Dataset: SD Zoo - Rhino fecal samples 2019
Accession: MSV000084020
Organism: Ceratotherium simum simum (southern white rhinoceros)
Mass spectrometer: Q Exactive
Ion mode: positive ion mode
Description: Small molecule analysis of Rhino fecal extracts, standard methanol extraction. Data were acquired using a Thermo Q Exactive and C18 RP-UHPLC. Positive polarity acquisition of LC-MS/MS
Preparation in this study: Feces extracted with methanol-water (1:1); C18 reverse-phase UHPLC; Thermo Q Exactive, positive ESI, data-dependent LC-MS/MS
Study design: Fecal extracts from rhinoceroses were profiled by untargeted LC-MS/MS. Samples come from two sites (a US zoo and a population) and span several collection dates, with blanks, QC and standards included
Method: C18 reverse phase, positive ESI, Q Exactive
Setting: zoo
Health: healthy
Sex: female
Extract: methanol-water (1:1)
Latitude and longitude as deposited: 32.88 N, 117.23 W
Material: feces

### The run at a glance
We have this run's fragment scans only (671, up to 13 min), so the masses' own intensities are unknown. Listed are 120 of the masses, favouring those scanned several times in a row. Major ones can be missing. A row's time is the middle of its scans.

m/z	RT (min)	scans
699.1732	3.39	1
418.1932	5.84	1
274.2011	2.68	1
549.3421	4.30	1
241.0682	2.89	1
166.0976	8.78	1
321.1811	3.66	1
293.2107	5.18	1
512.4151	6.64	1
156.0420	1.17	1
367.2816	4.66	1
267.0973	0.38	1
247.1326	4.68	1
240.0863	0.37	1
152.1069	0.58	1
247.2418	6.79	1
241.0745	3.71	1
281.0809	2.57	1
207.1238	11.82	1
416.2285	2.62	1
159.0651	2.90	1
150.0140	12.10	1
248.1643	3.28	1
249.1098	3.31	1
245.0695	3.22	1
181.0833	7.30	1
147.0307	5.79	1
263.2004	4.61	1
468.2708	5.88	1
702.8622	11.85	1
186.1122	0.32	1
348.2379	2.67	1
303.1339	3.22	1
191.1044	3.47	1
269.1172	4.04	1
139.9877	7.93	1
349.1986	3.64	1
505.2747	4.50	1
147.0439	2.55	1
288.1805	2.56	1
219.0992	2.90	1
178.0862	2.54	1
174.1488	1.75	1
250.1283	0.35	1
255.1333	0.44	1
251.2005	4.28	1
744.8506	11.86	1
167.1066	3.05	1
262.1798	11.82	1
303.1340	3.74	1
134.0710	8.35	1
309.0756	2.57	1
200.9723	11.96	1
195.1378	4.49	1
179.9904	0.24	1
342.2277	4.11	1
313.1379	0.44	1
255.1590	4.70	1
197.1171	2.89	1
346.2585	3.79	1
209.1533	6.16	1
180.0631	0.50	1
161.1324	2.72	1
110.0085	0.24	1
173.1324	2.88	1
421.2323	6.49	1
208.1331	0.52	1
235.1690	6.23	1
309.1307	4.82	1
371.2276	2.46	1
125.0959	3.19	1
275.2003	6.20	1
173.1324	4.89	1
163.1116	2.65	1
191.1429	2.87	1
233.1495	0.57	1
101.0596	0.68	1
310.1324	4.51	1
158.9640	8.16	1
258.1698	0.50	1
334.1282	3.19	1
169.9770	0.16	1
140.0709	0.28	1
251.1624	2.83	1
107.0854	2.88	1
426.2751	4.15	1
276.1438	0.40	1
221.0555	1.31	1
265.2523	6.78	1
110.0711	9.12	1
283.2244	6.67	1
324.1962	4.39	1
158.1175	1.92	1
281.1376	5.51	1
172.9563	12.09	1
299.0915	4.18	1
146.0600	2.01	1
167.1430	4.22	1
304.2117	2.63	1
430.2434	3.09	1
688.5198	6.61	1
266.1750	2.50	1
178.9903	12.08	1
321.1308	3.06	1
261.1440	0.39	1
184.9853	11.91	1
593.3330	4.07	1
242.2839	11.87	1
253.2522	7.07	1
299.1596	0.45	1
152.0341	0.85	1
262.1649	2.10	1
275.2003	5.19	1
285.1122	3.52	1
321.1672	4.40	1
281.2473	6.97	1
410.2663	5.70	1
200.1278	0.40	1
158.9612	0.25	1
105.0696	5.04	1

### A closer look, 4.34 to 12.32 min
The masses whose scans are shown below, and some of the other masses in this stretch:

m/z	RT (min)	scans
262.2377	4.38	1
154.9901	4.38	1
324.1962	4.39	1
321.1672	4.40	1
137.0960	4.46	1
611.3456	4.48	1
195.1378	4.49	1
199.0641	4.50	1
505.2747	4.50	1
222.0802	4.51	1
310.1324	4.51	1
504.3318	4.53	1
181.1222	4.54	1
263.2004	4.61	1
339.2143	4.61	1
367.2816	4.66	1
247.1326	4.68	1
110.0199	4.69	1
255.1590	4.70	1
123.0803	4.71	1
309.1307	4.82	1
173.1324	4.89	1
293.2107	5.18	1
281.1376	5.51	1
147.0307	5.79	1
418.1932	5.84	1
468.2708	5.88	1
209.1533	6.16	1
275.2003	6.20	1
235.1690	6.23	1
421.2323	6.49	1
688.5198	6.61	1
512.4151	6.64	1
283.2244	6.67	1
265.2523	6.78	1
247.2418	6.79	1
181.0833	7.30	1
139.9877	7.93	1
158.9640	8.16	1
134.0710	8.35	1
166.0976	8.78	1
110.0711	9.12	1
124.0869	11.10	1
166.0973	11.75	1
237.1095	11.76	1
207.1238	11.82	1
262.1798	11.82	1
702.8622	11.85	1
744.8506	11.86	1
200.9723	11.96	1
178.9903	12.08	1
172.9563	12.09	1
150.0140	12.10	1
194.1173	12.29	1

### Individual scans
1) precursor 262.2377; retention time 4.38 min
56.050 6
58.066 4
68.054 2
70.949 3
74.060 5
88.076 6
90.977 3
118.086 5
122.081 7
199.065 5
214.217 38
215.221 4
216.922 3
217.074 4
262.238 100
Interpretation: Tentatively N,N-bis(2-hydroxyethyl)decan-1-amine oxide, CCCCCCCCCC[N+]([O-])(CCO)CCO or a related isomer (C14H31NO3, [M+H]+).
Fragment ions: 262.238 = C14H32NO3+ precursor; 214.217 = C13H28NO+ (loss of CH4O2); 122.081 = C4H12NO3+; 118.086 = C5H12NO2+; 88.076 = C4H10NO+; 74.060 = C3H8NO+; 58.066 = C3H8N+; 56.050 = C3H6N+

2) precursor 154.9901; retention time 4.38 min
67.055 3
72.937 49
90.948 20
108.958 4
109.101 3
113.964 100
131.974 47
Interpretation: Likely inorganic or metal-containing ion.

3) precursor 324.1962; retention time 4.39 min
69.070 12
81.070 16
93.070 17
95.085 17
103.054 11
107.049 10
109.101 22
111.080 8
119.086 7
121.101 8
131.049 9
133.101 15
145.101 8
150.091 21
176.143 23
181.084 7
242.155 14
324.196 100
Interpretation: The ion is C21H26NO2+. A better scan would help confirm this.
Fragment ions: 324.196 = C21H26NO2+ precursor; 242.155 = C16H20NO+ (loss of C5H6O); 176.143 = C12H18N+; 150.091 = C9H12NO+; 145.101 = C11H13+; 133.101 = C10H13+; 131.049 = C9H7O+; 121.101 = C9H13+; 119.086 = C9H11+; 111.080 = C7H11O+; 109.101 = C8H13+; 107.049 = C7H7O+; 103.054 = C8H7+; 95.085 = C7H11+; 93.070 = C7H9+; 81.070 = C6H9+; 69.070 = C5H9+

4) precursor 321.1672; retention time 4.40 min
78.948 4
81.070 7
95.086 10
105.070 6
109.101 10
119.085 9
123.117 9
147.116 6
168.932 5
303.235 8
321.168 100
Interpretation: Best ion formula, uncertain: C16H26NaO5+. A better scan would help confirm this.
Chance of each structure for C16H26O5 [M+Na]+: Artemether, COC1OC2OC3(C)CCC4C(C)CCC(C1C)C24OO3, p=30%; other, p=70%
Fragment ions: 321.168 = C16H26NaO5+ precursor; 147.116 = C11H15+; 123.117 = C9H15+; 119.085 = C9H11+; 109.101 = C8H13+; 105.070 = C8H9+; 95.086 = C7H11+; 81.070 = C6H9+

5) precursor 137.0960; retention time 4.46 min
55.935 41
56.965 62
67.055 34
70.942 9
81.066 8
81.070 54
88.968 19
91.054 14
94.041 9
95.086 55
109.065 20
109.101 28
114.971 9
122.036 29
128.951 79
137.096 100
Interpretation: The ion is C9H13O+.

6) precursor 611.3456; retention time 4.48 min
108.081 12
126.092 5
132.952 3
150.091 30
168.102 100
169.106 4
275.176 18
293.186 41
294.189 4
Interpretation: Best ion formula, uncertain: C33H47N4O7+.
Fragment ions: 293.186 = C16H25N2O3+; 275.176 = C16H23N2O2+; 168.102 = C9H14NO2+; 150.091 = C9H12NO+; 126.092 = C7H12NO+; 108.081 = C7H10N+

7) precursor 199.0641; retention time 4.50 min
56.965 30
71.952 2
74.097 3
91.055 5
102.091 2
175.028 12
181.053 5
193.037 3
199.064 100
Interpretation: Precursor loses H2O to 181.053. Small ions: 91.055 C7H7+. Possible markers: 91.055 (benzyl or tropylium).

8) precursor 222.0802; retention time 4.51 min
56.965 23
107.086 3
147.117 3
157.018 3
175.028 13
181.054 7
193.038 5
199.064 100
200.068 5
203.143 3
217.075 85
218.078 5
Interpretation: Likely calcium adduct ion: CaC10H16NO2+.

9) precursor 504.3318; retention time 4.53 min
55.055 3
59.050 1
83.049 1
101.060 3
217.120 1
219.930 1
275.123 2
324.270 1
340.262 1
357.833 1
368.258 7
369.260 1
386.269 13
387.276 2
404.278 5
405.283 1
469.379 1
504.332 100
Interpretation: Ion C29H46NO6+, likely [M+H]+ of C29H45NO6; structure open.
Fragment ions: 504.332 = C29H46NO6+ precursor; 404.278 = C24H38NO4+; 387.276 = C24H37NO3+•; 386.269 = C24H36NO3+; 368.258 = C24H34NO2+; 101.060 = C5H9O2+; 83.049 = C5H7O+; 59.050 = C3H7O+; 55.055 = C4H7+

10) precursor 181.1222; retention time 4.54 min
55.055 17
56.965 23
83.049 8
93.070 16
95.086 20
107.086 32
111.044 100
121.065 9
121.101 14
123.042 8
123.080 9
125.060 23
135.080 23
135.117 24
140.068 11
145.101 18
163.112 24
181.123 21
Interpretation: Ion C11H17O2+, likely [M+H]+ of C11H16O2; structure open.
Fragment ions: 181.123 = C11H17O2+ precursor; 163.112 = C11H15O+ (loss of H2O); 145.101 = C11H13+ (loss of 2 H2O); 135.117 = C10H15+ (loss of CH2O2); 135.080 = C9H11O+ (loss of C2H6O); 125.060 = C7H9O2+ (loss of C4H8); 123.080 = C8H11O+ (loss of C3H6O); 121.101 = C9H13+ (loss of C2H4O2); 121.065 = C8H9O+ (loss of C3H8O); 111.044 = C6H7O2+ (loss of C5H10); 107.086 = C8H11+ (loss of C3H6O2); 95.086 = C7H11+ (loss of C4H6O2); 93.070 = C7H9+ (loss of C4H8O2); 83.049 = C5H7O+ (loss of C6H10O); 55.055 = C4H7+

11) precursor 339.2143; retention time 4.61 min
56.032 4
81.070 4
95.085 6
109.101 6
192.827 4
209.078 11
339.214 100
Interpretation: Best ion formula, uncertain: C17H32NaO5+. A better scan would help confirm this.
Fragment ions: 339.214 = C17H32NaO5+ precursor; 209.078 = C9H14NaO4+; 109.101 = C8H13+; 95.085 = C7H11+; 81.070 = C6H9+

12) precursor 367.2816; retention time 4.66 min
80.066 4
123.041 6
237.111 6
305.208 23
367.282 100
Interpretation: Best ion formula, uncertain: C20H40NaO4+.
Fragment ions: 367.282 = C20H40NaO4+ precursor; 123.041 = C5H8NaO2+

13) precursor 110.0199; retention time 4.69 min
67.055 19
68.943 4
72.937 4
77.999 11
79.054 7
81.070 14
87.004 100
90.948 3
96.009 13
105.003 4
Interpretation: No annotation.

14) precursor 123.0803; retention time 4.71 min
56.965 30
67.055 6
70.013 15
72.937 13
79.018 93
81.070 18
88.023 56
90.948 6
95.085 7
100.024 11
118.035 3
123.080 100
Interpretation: Ion C8H11O+, likely [M+H]+ of C8H10O; structure open.

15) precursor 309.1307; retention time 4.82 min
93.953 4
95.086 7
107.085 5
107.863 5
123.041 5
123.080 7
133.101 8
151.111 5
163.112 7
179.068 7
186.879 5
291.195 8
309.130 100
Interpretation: Best ion formula, uncertain: C14H22NaO6+.
Chance of each structure for C14H22O6 [M+Na]+: (6-acetyloxy-3,6-dimethyl-2,7-dioxooctan-3-yl) acetate, CC(=O)OC(C)(CCC(C)(OC(C)=O)C(C)=O)C(C)=O, p=13%; other, p=87%
Fragment ions: 309.130 = C14H22NaO6+ precursor; 179.068 = C8H12NaO3+; 163.112 = C11H15O+; 151.111 = C10H15O+; 133.101 = C10H13+; 123.080 = C8H11O+; 123.041 = C5H8NaO2+; 107.085 = C8H11+; 95.086 = C7H11+

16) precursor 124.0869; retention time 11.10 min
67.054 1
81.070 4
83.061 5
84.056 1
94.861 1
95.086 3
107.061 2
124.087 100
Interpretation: The ion is C6H10N3+. Likely class: Diazines.
Fragment ions: 124.087 = C6H10N3+ precursor; 107.061 = C6H7N2+ (loss of NH3); 84.056 = C3H6N3+ (loss of C3H4); 83.061 = C4H7N2+ (loss of C2H3N); 67.054 = C5H7+ (loss of CH3N3)

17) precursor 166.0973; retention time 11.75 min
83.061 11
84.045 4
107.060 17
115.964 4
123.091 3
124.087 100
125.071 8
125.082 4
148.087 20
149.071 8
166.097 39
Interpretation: The ion is C8H12N3O+.
Fragment ions: 166.097 = C8H12N3O+ precursor; 149.071 = C8H9N2O+ (loss of NH3); 148.087 = C8H10N3+ (loss of H2O); 125.071 = C6H9N2O+ (loss of C2H3N); 124.087 = C6H10N3+ (loss of C2H2O); 107.060 = C6H7N2+ (loss of C2H5NO); 84.045 = C4H6NO+ (loss of C4H6N2); 83.061 = C4H7N2+ (loss of C4H5NO)

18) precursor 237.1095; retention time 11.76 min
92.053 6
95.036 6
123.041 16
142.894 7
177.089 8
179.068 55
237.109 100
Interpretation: Ion C11H18NaO4+, likely [M+Na]+ of C11H18O4; structure open.
Fragment ions: 237.109 = C11H18NaO4+ precursor; 179.068 = C8H12NaO3+ (loss of C3H6O); 177.089 = C9H14NaO2+ (loss of C2H4O2); 123.041 = C5H8NaO2+

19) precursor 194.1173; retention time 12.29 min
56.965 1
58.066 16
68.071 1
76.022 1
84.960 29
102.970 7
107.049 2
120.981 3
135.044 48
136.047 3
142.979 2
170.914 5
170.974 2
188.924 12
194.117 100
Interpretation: The ion is C11H16NO2+.
Chance of each structure for C11H16NO2 [M]+: (4-carboxyphenyl)methyl-trimethylazanium, C[N+](C)(C)Cc1ccc(C(=O)O)cc1, p=32%; (3-carboxyphenyl)methyl-trimethylazanium, C[N+](C)(C)Cc1cccc(C(=O)O)c1, p=5%; other, p=63%
Fragment ions: 194.117 = C11H16NO2+ precursor; 135.044 = C8H7O2+ (loss of C3H9N); 107.049 = C7H7O+ (loss of C4H9NO); 58.066 = C3H8N+

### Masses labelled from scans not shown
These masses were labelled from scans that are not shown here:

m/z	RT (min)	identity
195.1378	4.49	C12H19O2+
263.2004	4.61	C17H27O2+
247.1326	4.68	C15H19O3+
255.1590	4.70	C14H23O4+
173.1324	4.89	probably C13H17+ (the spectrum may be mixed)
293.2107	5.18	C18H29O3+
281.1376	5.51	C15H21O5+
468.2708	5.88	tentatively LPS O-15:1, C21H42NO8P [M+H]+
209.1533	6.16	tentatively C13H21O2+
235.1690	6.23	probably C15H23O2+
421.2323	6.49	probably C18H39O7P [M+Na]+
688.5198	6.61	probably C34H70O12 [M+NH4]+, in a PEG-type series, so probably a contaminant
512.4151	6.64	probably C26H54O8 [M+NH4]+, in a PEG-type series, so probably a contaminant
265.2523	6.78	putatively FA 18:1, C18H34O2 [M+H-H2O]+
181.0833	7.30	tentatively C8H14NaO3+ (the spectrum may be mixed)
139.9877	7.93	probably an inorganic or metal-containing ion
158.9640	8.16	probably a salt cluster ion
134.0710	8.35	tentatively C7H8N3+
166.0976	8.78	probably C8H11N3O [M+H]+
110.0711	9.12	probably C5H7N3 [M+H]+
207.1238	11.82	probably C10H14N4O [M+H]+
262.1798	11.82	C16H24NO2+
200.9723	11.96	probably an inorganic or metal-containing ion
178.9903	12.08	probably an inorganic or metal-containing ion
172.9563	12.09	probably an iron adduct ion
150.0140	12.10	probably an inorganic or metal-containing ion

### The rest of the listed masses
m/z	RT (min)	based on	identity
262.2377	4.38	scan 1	tentatively N,N-bis(2-hydroxyethyl)decan-1-amine oxide or an isomer, C14H31NO3 [M+H]+, usually a lab contaminant
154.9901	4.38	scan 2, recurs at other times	probably an inorganic or metal-containing ion (perhaps background, or a peak's tail)
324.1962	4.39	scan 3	probably C21H26NO2+
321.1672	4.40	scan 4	tentatively C16H26NaO5+
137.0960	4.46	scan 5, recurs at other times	probably C9H13O+ (perhaps background, or a peak's tail)
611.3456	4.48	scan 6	tentatively C33H47N4O7+
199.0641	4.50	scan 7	unknown
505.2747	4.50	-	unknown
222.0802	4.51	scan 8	probably a calcium adduct ion
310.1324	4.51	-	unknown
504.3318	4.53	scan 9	probably C29H45NO6 [M+H]+
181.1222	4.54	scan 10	probably C11H16O2 [M+H]+
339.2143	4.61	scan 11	tentatively C17H32NaO5+
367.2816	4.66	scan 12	tentatively C20H40NaO4+
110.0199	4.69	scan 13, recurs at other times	unknown (perhaps background, or a peak's tail)
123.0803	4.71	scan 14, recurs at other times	probably C8H10O [M+H]+ (perhaps background, or a peak's tail)
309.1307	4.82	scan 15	tentatively C14H22NaO6+
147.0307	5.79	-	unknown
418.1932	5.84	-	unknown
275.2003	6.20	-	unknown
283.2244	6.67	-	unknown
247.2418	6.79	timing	probably [M+H-2H2O]+ of the molecule that gives 265.2523 (putatively FA 18:1)
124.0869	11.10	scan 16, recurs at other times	C6H10N3+ (perhaps background, or a peak's tail)
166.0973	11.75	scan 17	C8H12N3O+
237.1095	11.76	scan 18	probably C11H18O4 [M+Na]+
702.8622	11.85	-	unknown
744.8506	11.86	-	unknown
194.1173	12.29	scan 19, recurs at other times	C11H16NO2+ (perhaps background, or a peak's tail)

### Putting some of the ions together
- At 6.78 min, 2 masses probably come from one molecule, putatively FA 18:1 (C18H34O2): 265.2523 [M+H-H2O]+ and 247.2418 [M+H-2H2O]+.